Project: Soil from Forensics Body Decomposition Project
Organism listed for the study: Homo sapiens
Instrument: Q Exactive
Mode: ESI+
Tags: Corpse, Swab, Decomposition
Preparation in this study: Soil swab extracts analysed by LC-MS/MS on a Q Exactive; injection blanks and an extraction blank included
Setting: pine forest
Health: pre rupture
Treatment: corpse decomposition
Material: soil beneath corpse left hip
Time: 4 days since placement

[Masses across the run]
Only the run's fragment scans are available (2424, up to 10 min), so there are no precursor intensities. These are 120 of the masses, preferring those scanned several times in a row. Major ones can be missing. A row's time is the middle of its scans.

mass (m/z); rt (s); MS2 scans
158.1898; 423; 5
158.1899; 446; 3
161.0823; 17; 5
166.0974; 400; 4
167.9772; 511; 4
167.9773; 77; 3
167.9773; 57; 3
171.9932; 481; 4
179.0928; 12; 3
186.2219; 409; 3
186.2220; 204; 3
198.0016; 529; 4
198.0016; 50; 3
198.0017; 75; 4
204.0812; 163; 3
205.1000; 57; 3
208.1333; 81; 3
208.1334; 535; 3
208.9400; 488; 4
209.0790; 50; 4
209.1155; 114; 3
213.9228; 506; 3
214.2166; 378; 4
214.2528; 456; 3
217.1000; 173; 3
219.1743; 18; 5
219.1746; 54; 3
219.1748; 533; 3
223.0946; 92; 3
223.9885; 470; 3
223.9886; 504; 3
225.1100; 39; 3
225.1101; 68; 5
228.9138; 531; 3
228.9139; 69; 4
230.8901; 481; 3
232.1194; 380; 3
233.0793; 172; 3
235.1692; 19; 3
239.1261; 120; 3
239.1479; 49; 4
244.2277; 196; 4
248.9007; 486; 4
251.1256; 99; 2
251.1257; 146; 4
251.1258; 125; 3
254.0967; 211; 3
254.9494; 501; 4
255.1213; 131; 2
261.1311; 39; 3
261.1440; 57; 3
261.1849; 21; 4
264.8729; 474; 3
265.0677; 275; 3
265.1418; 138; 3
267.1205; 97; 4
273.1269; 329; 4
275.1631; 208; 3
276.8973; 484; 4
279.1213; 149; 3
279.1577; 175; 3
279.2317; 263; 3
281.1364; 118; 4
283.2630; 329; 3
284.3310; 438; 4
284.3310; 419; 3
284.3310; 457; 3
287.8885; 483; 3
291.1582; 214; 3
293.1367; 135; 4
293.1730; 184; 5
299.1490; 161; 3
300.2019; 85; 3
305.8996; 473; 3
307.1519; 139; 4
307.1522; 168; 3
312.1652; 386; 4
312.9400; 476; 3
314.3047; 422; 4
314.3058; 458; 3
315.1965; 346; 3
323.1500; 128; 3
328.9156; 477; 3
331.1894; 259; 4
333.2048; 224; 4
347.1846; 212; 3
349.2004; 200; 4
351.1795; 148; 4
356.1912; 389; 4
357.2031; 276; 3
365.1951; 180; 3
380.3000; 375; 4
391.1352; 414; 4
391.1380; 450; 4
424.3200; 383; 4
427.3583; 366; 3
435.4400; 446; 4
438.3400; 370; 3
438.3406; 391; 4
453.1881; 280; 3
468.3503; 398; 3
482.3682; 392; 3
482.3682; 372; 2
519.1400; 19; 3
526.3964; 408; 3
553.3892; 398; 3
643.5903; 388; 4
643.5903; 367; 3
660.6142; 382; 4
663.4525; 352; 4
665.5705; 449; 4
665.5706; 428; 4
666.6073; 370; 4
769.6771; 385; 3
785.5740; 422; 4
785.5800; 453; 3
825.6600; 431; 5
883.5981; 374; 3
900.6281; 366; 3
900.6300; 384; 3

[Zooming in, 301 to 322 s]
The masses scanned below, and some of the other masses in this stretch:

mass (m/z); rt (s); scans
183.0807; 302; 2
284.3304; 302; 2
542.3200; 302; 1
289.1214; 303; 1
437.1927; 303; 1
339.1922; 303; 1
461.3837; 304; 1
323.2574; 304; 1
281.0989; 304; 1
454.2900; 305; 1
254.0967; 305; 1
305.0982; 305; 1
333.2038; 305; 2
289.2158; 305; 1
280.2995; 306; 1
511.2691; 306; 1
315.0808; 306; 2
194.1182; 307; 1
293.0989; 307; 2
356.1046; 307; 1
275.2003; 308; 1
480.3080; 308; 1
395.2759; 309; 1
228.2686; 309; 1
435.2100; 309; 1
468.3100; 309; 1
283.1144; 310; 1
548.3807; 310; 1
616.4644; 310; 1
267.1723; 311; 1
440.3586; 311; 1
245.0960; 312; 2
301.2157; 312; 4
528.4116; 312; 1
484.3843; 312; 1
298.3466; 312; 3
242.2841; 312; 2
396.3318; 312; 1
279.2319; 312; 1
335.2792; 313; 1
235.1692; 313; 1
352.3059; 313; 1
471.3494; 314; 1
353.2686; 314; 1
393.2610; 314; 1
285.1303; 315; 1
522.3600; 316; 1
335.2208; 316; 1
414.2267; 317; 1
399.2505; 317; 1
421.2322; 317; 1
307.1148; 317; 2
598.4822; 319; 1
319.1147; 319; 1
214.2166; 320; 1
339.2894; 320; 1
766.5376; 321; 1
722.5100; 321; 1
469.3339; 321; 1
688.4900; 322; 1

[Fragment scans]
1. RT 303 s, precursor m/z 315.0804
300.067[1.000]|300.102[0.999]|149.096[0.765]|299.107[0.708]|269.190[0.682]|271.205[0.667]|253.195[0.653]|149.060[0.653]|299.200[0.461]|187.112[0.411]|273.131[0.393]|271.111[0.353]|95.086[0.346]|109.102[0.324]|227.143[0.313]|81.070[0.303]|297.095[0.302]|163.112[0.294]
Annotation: Fragments with one fitting formula: 109.102 C8H13+, 95.086 C7H11+, 81.070 C6H9+.

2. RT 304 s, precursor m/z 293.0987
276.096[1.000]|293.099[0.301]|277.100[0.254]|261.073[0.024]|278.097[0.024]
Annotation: Tentative formulas, best first: C19H17OS+ 0.15.

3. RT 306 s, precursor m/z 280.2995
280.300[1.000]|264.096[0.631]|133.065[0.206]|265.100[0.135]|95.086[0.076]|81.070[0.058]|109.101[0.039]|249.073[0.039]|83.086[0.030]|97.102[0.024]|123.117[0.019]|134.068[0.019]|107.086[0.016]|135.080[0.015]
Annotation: Ion formula probably C19H38N+.

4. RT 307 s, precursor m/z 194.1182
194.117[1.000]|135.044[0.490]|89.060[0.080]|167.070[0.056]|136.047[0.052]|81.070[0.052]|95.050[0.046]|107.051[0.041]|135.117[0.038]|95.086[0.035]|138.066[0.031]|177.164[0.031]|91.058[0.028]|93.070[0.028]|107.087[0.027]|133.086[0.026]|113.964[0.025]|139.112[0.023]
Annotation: Ion formula C11H16NO2+; adduct and structure open. Estimated probability 1.00.
Possible structures for C11H16NO2 [M]+ (probability):
  0.09 (4-carboxyphenyl)methyl-trimethylazanium, C[N+](C)(C)Cc1ccc(C(=O)O)cc1
  0.05 C[N+](C)(C)CC(=O)c1ccc(O)cc1 (in silico)
  0.86 not listed
Annotated peaks:
  81.070 C6H9+ (loss of C5H7NO2)
  93.070 C7H9+ (loss of C4H7NO2)
  95.050 C6H7O+ (loss of C5H9NO)
  95.086 C7H11+ (loss of C4H5NO2)
  135.044 C8H7O2+ (loss of C3H9N)
  135.117 C10H15+ (loss of CHNO2)
  139.112 C9H15O+ (loss of C2HNO)
  194.117 C11H16NO2+ (precursor)

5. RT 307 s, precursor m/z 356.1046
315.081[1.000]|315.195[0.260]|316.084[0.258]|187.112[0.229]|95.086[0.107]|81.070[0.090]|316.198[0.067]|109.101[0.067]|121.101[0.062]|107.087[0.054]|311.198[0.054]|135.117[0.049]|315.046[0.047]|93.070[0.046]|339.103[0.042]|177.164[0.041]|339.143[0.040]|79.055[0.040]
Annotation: Tentative formulas, best first: C19H19NO4P+ 0.49. Fragments with one fitting formula: 121.101 C9H13+, 109.101 C8H13+, 95.086 C7H11+, 81.070 C6H9+.

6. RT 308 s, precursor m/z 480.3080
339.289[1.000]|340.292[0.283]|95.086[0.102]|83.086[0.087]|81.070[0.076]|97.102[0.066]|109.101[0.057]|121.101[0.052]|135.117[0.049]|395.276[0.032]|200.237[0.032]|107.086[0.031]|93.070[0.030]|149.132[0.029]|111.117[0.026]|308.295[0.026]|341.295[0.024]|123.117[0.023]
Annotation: [M+H]+ of LPE 18:1, C23H46NO7P (rule-based lipid annotation).
Annotated peaks:
  81.070 C6H9+
  83.086 C6H11+
  95.086 C7H11+
  97.102 C7H13+
  109.101 C8H13+
  121.101 C9H13+
  135.117 C10H15+
  339.289 C21H39O3+ (loss of C2H8NO4P)

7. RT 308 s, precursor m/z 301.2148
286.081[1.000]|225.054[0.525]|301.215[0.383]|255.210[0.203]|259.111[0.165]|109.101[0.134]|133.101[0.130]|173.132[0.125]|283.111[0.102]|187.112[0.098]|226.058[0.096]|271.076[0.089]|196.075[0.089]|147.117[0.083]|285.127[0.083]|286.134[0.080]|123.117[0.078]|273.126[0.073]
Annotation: Ion formula probably C20H29O2+. A better scan would help confirm this.

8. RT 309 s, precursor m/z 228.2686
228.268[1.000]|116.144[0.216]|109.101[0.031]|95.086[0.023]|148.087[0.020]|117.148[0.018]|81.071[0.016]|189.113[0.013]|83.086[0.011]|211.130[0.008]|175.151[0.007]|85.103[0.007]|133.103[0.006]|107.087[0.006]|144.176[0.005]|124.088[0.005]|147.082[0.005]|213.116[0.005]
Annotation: Ion formula C15H34N+; adduct and structure open. Estimated probability 0.98. Class: Organonitrogen compounds.
Annotated peaks:
  83.086 C6H11+
  116.144 C7H18N+ (loss of C8H16)
  228.268 C15H34N+ (precursor)

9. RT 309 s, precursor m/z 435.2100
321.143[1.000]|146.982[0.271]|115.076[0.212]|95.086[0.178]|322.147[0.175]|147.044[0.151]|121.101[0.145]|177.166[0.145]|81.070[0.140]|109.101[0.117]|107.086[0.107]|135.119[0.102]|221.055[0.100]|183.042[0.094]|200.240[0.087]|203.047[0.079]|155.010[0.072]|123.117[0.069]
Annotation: Fragments with one fitting formula: 123.117 C9H15+, 121.101 C9H13+, 109.101 C8H13+, 107.086 C8H11+, 95.086 C7H11+, 81.070 C6H9+.

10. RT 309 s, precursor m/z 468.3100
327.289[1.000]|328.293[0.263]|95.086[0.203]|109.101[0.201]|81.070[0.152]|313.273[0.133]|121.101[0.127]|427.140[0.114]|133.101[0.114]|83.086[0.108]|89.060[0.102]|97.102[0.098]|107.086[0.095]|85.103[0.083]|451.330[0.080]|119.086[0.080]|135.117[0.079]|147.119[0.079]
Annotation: LPE 17:0, C22H46NO7P, [M+H]+; lysophosphatidylethanolamine by its class-specific fragments.
Annotated peaks:
  81.070 C6H9+
  83.086 C6H11+
  85.103 C6H13+
  89.060 C4H9O2+
  95.086 C7H11+
  97.102 C7H13+
  107.086 C8H11+
  109.101 C8H13+
  119.086 C9H11+
  121.101 C9H13+
  133.101 C10H13+
  135.117 C10H15+
  313.273 C19H37O3+ (loss of C3H10NO4P)
  327.289 C20H39O3+ (loss of C2H8NO4P)

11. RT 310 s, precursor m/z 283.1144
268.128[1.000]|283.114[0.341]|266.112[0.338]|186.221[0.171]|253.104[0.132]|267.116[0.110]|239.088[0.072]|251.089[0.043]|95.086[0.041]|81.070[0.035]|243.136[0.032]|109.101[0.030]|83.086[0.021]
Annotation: Probably not a sample metabolite as such: calcium adduct ion, CaC14H24OCl+. Estimated probability 0.55.

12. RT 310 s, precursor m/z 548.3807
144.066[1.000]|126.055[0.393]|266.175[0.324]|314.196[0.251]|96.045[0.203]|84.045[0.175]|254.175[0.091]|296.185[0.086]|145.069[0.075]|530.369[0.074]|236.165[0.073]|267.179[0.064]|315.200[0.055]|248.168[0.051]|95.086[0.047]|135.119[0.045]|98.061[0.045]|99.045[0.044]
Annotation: C28H54NO9+; most likely C28H53NO9 as [M+H]+. No structure assigned. Estimated probability 0.95.
Annotated peaks:
  84.045 C4H6NO+
  95.086 C7H11+
  96.045 C5H6NO+
  98.061 C5H8NO+
  99.045 C5H7O2+
  126.055 C6H8NO2+
  144.066 C6H10NO3+
  236.165 C14H22NO2+
  254.175 C14H24NO3+
  266.175 C15H24NO3+
  296.185 C16H26NO4+
  314.196 C16H28NO5+
  530.369 C28H52NO8+ (loss of H2O)

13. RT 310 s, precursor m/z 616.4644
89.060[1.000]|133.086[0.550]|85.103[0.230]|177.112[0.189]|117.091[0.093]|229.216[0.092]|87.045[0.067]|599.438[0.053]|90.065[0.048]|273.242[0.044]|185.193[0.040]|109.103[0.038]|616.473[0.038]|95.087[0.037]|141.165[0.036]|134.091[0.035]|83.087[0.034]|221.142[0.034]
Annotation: Tentatively CCCCCCCCCCOCCOCCOCCOCCOCCOCCOCCOCCOCCOCCO or a related isomer (C30H62O11, [M+NH4]+). Estimated probability 0.58.
Annotated peaks:
  85.103 C6H13+
  87.045 C4H7O2+
  89.060 C4H9O2+
  117.091 C6H13O2+
  133.086 C6H13O3+
  177.112 C8H17O4+
  229.216 C14H29O2+
  273.242 C16H33O3+
  599.438 C30H63O11+ (loss of NH3)

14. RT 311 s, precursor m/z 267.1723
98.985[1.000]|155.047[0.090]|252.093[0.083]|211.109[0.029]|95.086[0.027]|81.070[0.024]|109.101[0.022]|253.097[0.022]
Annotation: [M+H]+ of C12H27O4P, probably Tributyl phosphate, CCCCOP(=O)(OCCCC)OCCCC. Estimated probability 0.89. Class: Organic phosphoric acids and derivatives.
Possible structures for C12H27O4P [M+H]+ (probability):
  0.89 Tributyl phosphate, CCCCOP(=O)(OCCCC)OCCCC
  0.11 not listed
Annotated peaks:
  98.985 H4O4P+ (loss of C12H24)
  155.047 C4H12O4P+ (loss of C8H16)

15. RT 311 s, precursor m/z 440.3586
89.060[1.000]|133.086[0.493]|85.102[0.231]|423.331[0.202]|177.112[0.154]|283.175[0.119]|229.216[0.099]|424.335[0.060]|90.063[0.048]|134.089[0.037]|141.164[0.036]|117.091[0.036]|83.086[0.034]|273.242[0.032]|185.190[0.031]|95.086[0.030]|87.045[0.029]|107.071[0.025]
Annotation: C22H50NO7+; most likely C22H46O7 as [M+NH4]+. No structure assigned. Estimated probability 0.99. Class: Organooxygen compounds.
Possible structures for C22H46O7 [M+NH4]+ (probability):
  0.45 CCCCCCCCCCOCCOCCOCCOCCOCCOCCO
  0.06 CC(C)CCCCCCCOCCOCCOCCOCCOCCOCCO
  0.49 not listed
Annotated peaks:
  85.102 C6H13+
  89.060 C4H9O2+
  133.086 C6H13O3+
  177.112 C8H17O4+
  229.216 C14H29O2+
  283.175 C12H27O7+ (loss of C10H23N)
  423.331 C22H47O7+ (loss of NH3)

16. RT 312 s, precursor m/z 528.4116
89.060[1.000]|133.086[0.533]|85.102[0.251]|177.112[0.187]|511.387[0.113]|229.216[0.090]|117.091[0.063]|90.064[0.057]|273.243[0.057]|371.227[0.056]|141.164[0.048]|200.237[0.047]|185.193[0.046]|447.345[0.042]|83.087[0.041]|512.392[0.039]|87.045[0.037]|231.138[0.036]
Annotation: C26H58NO9+; most likely C26H54O9 as [M+NH4]+. No structure assigned. Estimated probability 0.98. Class: Organooxygen compounds.
Possible structures for C26H54O9 [M+NH4]+ (probability):
  0.46 CCCCCCCCCCOCCOCCOCCOCCOCCOCCOCCOCCO
  0.05 CC(C)CCCCCCCOCCOCCOCCOCCOCCOCCOCCOCCO
  0.49 not listed
Annotated peaks:
  83.087 C6H11+
  85.102 C6H13+
  89.060 C4H9O2+
  117.091 C6H13O2+
  133.086 C6H13O3+
  141.164 C10H21+
  177.112 C8H17O4+
  200.237 C13H30N+
  229.216 C14H29O2+
  273.243 C16H33O3+
  371.227 C16H35O9+ (loss of C10H23N)
  511.387 C26H55O9+ (loss of NH3)

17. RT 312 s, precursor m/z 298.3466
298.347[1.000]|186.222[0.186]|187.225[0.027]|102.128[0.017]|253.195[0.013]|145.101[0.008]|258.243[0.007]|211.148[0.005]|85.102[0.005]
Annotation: Ion formula C20H44N+; adduct and structure open. Estimated probability 0.97. Class: Organonitrogen compounds.
Annotated peaks:
  102.128 C6H16N+ (loss of C14H28)
  186.222 C12H28N+ (loss of C8H16)
  298.347 C20H44N+ (precursor)

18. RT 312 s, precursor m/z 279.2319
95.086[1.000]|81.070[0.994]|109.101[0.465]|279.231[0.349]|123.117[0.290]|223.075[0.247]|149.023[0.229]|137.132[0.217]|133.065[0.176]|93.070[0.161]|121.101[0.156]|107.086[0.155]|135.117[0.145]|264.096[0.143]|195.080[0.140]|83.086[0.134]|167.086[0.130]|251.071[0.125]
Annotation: Ion formula C18H31O2+; adduct and structure open. Estimated probability 1.00. Class: Fatty Acyls.
Annotated peaks:
  81.070 C6H9+ (loss of C12H22O2)
  83.086 C6H11+ (loss of C12H20O2)
  93.070 C7H9+ (loss of C11H22O2)
  95.086 C7H11+ (loss of C11H20O2)
  107.086 C8H11+ (loss of C10H20O2)
  109.101 C8H13+ (loss of C10H18O2)
  121.101 C9H13+ (loss of C9H18O2)
  123.117 C9H15+ (loss of C9H16O2)
  133.065 C9H9O+
  135.117 C10H15+ (loss of C8H16O2)
  137.132 C10H17+ (loss of C8H14O2)
  279.231 C18H31O2+ (precursor)

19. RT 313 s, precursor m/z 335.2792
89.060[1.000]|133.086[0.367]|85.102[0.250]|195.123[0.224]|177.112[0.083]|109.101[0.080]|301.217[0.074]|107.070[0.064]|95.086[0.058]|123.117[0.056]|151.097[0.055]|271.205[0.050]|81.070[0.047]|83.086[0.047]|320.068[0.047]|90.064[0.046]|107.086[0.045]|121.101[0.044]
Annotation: C18H39O5+; most likely C18H38O5 as [M+H]+. No structure assigned. Estimated probability 0.96. Class: Organooxygen compounds.
Annotated peaks:
  81.070 C6H9+
  83.086 C6H11+
  85.102 C6H13+
  95.086 C7H11+
  107.070 C4H11O3+
  107.086 C8H11+
  109.101 C8H13+
  121.101 C9H13+
  123.117 C9H15+
  151.097 C6H15O4+ (loss of C12H24O)
  195.123 C8H19O5+ (loss of C10H20)

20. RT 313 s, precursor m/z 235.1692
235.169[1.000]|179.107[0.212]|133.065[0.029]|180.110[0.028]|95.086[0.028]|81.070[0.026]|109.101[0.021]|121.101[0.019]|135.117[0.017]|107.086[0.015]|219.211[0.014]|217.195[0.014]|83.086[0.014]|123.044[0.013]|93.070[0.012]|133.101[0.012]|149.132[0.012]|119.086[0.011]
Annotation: C15H23O2+; most likely C15H22O2 as [M+H]+. No structure assigned. Estimated probability 1.00.
Possible structures for C15H22O2 [M+H]+ (probability):
  0.46 3,5-Ditert-butyl-4-hydroxybenzaldehyde, CC(C)(C)c1cc(C=O)cc(C(C)(C)C)c1O
  0.31 3,5-Di-tert-butylsalicylaldehyde, CC(C)(C)c1cc(C=O)c(O)c(C(C)(C)C)c1
  0.03 3,5-Di-tert-butylbenzoic acid, CC(C)(C)c1cc(C(=O)O)cc(C(C)(C)C)c1
  0.20 not listed
Annotated peaks:
  81.070 C6H9+ (loss of C9H14O2)
  83.086 C6H11+ (loss of C9H12O2)
  93.070 C7H9+ (loss of C8H14O2)
  95.086 C7H11+ (loss of C8H12O2)
  107.086 C8H11+ (loss of C7H12O2)
  109.101 C8H13+ (loss of C7H10O2)
  119.086 C9H11+ (loss of C6H12O2)
  121.101 C9H13+ (loss of C6H10O2)
  123.044 C7H7O2+ (loss of C8H16)
  133.065 C9H9O+ (loss of C6H14O)
  133.101 C10H13+ (loss of C5H10O2)
  135.117 C10H15+ (loss of C5H8O2)
  149.132 C11H17+ (loss of C4H6O2)
  179.107 C11H15O2+ (loss of C4H8)
  235.169 C15H23O2+ (precursor)

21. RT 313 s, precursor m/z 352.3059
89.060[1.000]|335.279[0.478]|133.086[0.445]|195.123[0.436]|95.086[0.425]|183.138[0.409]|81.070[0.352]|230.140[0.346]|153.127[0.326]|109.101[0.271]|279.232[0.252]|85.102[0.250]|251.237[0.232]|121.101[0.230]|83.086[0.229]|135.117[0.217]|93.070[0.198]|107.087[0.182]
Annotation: Comes out with scan 19, and the two masses fit one molecule, C18H38O5, as [M+H]+ there and [M+NH4]+ here. Tentatively 2-[2-[2-(2-decoxyethoxy)ethoxy]ethoxy]ethanol, CCCCCCCCCCOCCOCCOCCOCCO or a related isomer (C18H38O5, [M+NH4]+). Estimated probability 0.51. Class: Organooxygen compounds.
Possible structures for C18H38O5 [M+NH4]+ (probability):
  0.43 2-[2-[2-(2-decoxyethoxy)ethoxy]ethoxy]ethanol, CCCCCCCCCCOCCOCCOCCOCCO
  0.06 2-[2-[2-[2-(8-methylnonoxy)ethoxy]ethoxy]ethoxy]ethanol, CC(C)CCCCCCCOCCOCCOCCOCCO
  0.51 not listed
Annotated peaks:
  81.070 C6H9+
  83.086 C6H11+
  85.102 C6H13+
  93.070 C7H9+
  95.086 C7H11+
  107.087 C8H11+
  109.101 C8H13+
  121.101 C9H13+
  135.117 C10H15+
  153.127 C10H17O+
  183.138 C11H19O2+
  195.123 C8H19O5+ (loss of C10H23N)
  251.237 C17H31O+
  335.279 C18H39O5+ (loss of NH3)

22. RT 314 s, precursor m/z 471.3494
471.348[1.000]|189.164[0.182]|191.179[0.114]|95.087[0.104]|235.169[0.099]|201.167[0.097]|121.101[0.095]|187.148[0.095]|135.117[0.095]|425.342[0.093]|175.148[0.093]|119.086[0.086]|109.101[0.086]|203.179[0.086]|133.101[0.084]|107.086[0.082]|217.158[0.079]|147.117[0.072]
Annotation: [M+H]+ of C30H46O4; best candidate, uncertain: enoxolone, CC1(C(=O)O)CCC2(C)CCC3(C)C(=CC(=O)C4C5(C)CCC(O)C(C)(C)C5CCC43C)C2C1. Estimated probability 0.62. Class: Prenol lipids.
Possible structures for C30H46O4 [M+H]+ (probability):
  0.62 enoxolone, CC1(C(=O)O)CCC2(C)CCC3(C)C(=CC(=O)C4C5(C)CCC(O)C(C)(C)C5CCC43C)C2C1
  0.13 Obtusilin, CC1CCC2(C(=O)O)CCC3(C)C(=CC(=O)C4C5(C)CCC(O)C(C)(C)C5CCC43C)C2C1C
  0.05 CC1(C)CCC2(C(=O)O)CCC3(C)C(=CC(=O)C4C5(C)CCC(O)C(C)(C)C5CCC43C)C2C1
  0.05 CC1(C(=O)O)CCC2(C)CCC3(C)C(C(=O)C=C4C5(C)CCC(O)C(C)(C)C5CCC43C)C2C1
  0.15 not listed
Annotated peaks:
  107.086 C8H11+
  109.101 C8H13+
  119.086 C9H11+
  121.101 C9H13+
  133.101 C10H13+
  135.117 C10H15+
  147.117 C11H15+
  175.148 C13H19+
  187.148 C14H19+
  189.164 C14H21+
  191.179 C14H23+
  203.179 C15H23+
  217.158 C15H21O+
  235.169 C15H23O2+
  425.342 C29H45O2+ (loss of CH2O2)
  471.348 C30H47O4+ (precursor)

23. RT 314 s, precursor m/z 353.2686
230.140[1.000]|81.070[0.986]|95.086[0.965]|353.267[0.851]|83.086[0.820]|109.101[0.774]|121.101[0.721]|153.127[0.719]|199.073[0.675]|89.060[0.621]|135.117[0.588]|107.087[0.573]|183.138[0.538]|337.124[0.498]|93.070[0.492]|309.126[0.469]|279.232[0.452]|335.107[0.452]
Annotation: C21H37O4+; most likely C21H36O4 as [M+H]+. No structure assigned. Estimated probability 0.80.
Annotated peaks:
  81.070 C6H9+
  83.086 C6H11+
  93.070 C7H9+
  95.086 C7H11+
  109.101 C8H13+
  121.101 C9H13+
  135.117 C10H15+
  153.127 C10H17O+
  183.138 C11H19O2+ (loss of C10H18O2)
  279.232 C18H31O2+ (loss of C3H6O2)
  353.267 C21H37O4+ (precursor)

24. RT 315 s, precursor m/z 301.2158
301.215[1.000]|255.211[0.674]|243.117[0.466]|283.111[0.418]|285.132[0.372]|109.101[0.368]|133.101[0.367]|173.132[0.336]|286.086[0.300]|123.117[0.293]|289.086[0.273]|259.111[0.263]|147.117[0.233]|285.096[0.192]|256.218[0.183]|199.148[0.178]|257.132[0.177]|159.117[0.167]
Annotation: Ion formula C20H29O2+; adduct and structure open. Estimated probability 1.00.
Annotated peaks:
  109.101 C8H13+ (loss of C12H16O2)
  123.117 C9H15+ (loss of C11H14O2)
  133.101 C10H13+ (loss of C10H16O2)
  147.117 C11H15+ (loss of C9H14O2)
  159.117 C12H15+ (loss of C8H14O2)
  173.132 C13H17+ (loss of C7H12O2)
  199.148 C15H19+ (loss of C5H10O2)
  255.211 C19H27+ (loss of CH2O2)
  256.218 C19H28+•
  301.215 C20H29O2+ (precursor)

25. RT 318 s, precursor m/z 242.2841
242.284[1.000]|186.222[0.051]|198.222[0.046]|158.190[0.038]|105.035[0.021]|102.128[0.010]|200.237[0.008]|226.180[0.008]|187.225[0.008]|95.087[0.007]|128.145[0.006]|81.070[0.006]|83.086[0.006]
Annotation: Ion formula C16H36N+; adduct and structure open. Estimated probability 0.99.
Annotated peaks:
  83.086 C6H11+
  102.128 C6H16N+ (loss of C10H20)
  158.190 C10H24N+ (loss of C6H12)
  186.222 C12H28N+ (loss of C4H8)
  198.222 C13H28N+ (loss of C3H8)
  200.237 C13H30N+ (loss of C3H6)
  242.284 C16H36N+ (precursor)

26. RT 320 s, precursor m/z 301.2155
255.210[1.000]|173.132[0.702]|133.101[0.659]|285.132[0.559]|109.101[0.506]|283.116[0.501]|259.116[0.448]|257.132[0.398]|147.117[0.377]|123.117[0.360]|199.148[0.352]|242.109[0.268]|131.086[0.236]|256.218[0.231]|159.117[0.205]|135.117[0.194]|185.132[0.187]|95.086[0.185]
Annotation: Ion formula C20H29O2+; adduct and structure open. Estimated probability 0.99.
Annotated peaks:
  95.086 C7H11+
  109.101 C8H13+ (loss of C12H16O2)
  123.117 C9H15+ (loss of C11H14O2)
  131.086 C10H11+ (loss of C10H18O2)
  133.101 C10H13+ (loss of C10H16O2)
  135.117 C10H15+ (loss of C10H14O2)
  147.117 C11H15+ (loss of C9H14O2)
  159.117 C12H15+ (loss of C8H14O2)
  173.132 C13H17+ (loss of C7H12O2)
  185.132 C14H17+ (loss of C6H12O2)
  199.148 C15H19+ (loss of C5H10O2)
  255.210 C19H27+ (loss of CH2O2)
  256.218 C19H28+•

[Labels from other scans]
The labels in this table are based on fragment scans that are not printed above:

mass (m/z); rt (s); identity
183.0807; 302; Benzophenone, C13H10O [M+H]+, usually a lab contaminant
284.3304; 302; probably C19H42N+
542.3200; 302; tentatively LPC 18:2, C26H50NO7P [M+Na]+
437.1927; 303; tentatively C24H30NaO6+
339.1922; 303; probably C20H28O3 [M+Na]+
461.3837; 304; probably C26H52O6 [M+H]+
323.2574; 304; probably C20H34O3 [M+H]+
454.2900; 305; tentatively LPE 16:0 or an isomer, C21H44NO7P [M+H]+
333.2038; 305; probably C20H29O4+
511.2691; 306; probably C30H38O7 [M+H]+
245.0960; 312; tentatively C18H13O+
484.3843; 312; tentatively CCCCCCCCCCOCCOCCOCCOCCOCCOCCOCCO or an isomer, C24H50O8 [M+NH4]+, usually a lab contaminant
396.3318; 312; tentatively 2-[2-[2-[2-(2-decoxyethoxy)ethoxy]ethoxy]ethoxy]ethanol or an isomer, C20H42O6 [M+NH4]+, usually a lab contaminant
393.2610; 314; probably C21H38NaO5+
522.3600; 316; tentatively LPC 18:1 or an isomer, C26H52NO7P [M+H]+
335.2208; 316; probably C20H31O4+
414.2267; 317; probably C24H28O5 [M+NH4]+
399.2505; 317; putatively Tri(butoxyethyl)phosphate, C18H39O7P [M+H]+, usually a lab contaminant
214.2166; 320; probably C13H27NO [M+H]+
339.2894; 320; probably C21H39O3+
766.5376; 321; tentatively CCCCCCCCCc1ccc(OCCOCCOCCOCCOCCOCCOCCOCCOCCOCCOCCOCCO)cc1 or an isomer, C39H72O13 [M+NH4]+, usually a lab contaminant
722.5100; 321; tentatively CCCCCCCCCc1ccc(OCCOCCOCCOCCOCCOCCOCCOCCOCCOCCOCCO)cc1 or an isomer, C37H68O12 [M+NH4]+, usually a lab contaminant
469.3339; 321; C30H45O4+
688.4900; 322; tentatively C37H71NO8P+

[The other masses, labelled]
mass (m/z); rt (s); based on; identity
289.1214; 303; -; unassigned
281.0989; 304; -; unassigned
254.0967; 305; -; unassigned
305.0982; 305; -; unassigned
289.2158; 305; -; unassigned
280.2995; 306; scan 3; tentatively C19H38N+
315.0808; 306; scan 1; unassigned
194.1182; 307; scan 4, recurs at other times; C11H16NO2+ (perhaps background, or a peak's tail)
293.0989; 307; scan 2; unassigned
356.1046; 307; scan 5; unassigned
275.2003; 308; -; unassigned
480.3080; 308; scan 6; LPE 18:1, C23H46NO7P [M+H]+
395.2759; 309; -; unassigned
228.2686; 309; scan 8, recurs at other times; C15H34N+ (perhaps background, or a peak's tail)
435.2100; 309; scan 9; unassigned
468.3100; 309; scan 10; LPE 17:0, C22H46NO7P [M+H]+
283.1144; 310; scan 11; probably a calcium adduct ion
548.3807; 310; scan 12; probably C28H53NO9 [M+H]+
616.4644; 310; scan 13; tentatively CCCCCCCCCCOCCOCCOCCOCCOCCOCCOCCOCCOCCOCCO or an isomer, C30H62O11 [M+NH4]+, usually a lab contaminant
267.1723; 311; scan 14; likely Tributyl phosphate, C12H27O4P [M+H]+, usually a lab contaminant
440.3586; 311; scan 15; probably C22H46O7 [M+NH4]+, in a PEG-type series, so probably a contaminant
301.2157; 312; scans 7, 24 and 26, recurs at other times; tentatively C20H29O2+ (perhaps background, or a peak's tail)
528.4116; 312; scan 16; probably C26H54O9 [M+NH4]+, in a PEG-type series, so probably a contaminant
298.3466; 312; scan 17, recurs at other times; C20H44N+ (perhaps background, or a peak's tail)
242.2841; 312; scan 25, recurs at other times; C16H36N+ (perhaps background, or a peak's tail)
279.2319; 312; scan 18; C18H31O2+
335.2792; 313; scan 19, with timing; probably [M+H]+ of the molecule that gives 352.3059 (C18H38O5), usually a lab contaminant
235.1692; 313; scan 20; probably C15H22O2 [M+H]+
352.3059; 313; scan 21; tentatively 2-[2-[2-(2-decoxyethoxy)ethoxy]ethoxy]ethanol or an isomer, C18H38O5 [M+NH4]+, usually a lab contaminant
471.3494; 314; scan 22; tentatively enoxolone, C30H46O4 [M+H]+
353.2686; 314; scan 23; probably C21H36O4 [M+H]+
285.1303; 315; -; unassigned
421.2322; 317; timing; probably [M+Na]+ of the molecule that gives 399.2505 (putatively Tri(butoxyethyl)phosphate), usually a lab contaminant
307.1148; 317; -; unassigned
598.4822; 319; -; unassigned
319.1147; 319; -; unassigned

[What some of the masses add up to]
- At 313 s, 2 masses probably come from one molecule, tentatively 2-[2-[2-(2-decoxyethoxy)ethoxy]ethoxy]ethanol or an isomer (C18H38O5), usually a lab contaminant: 352.3059 [M+NH4]+ and 335.2792 [M+H]+.
- At 317 s, 2 masses probably come from one molecule, putatively Tri(butoxyethyl)phosphate (C18H39O7P), usually a lab contaminant: 399.2505 [M+H]+ and 421.2322 [M+Na]+.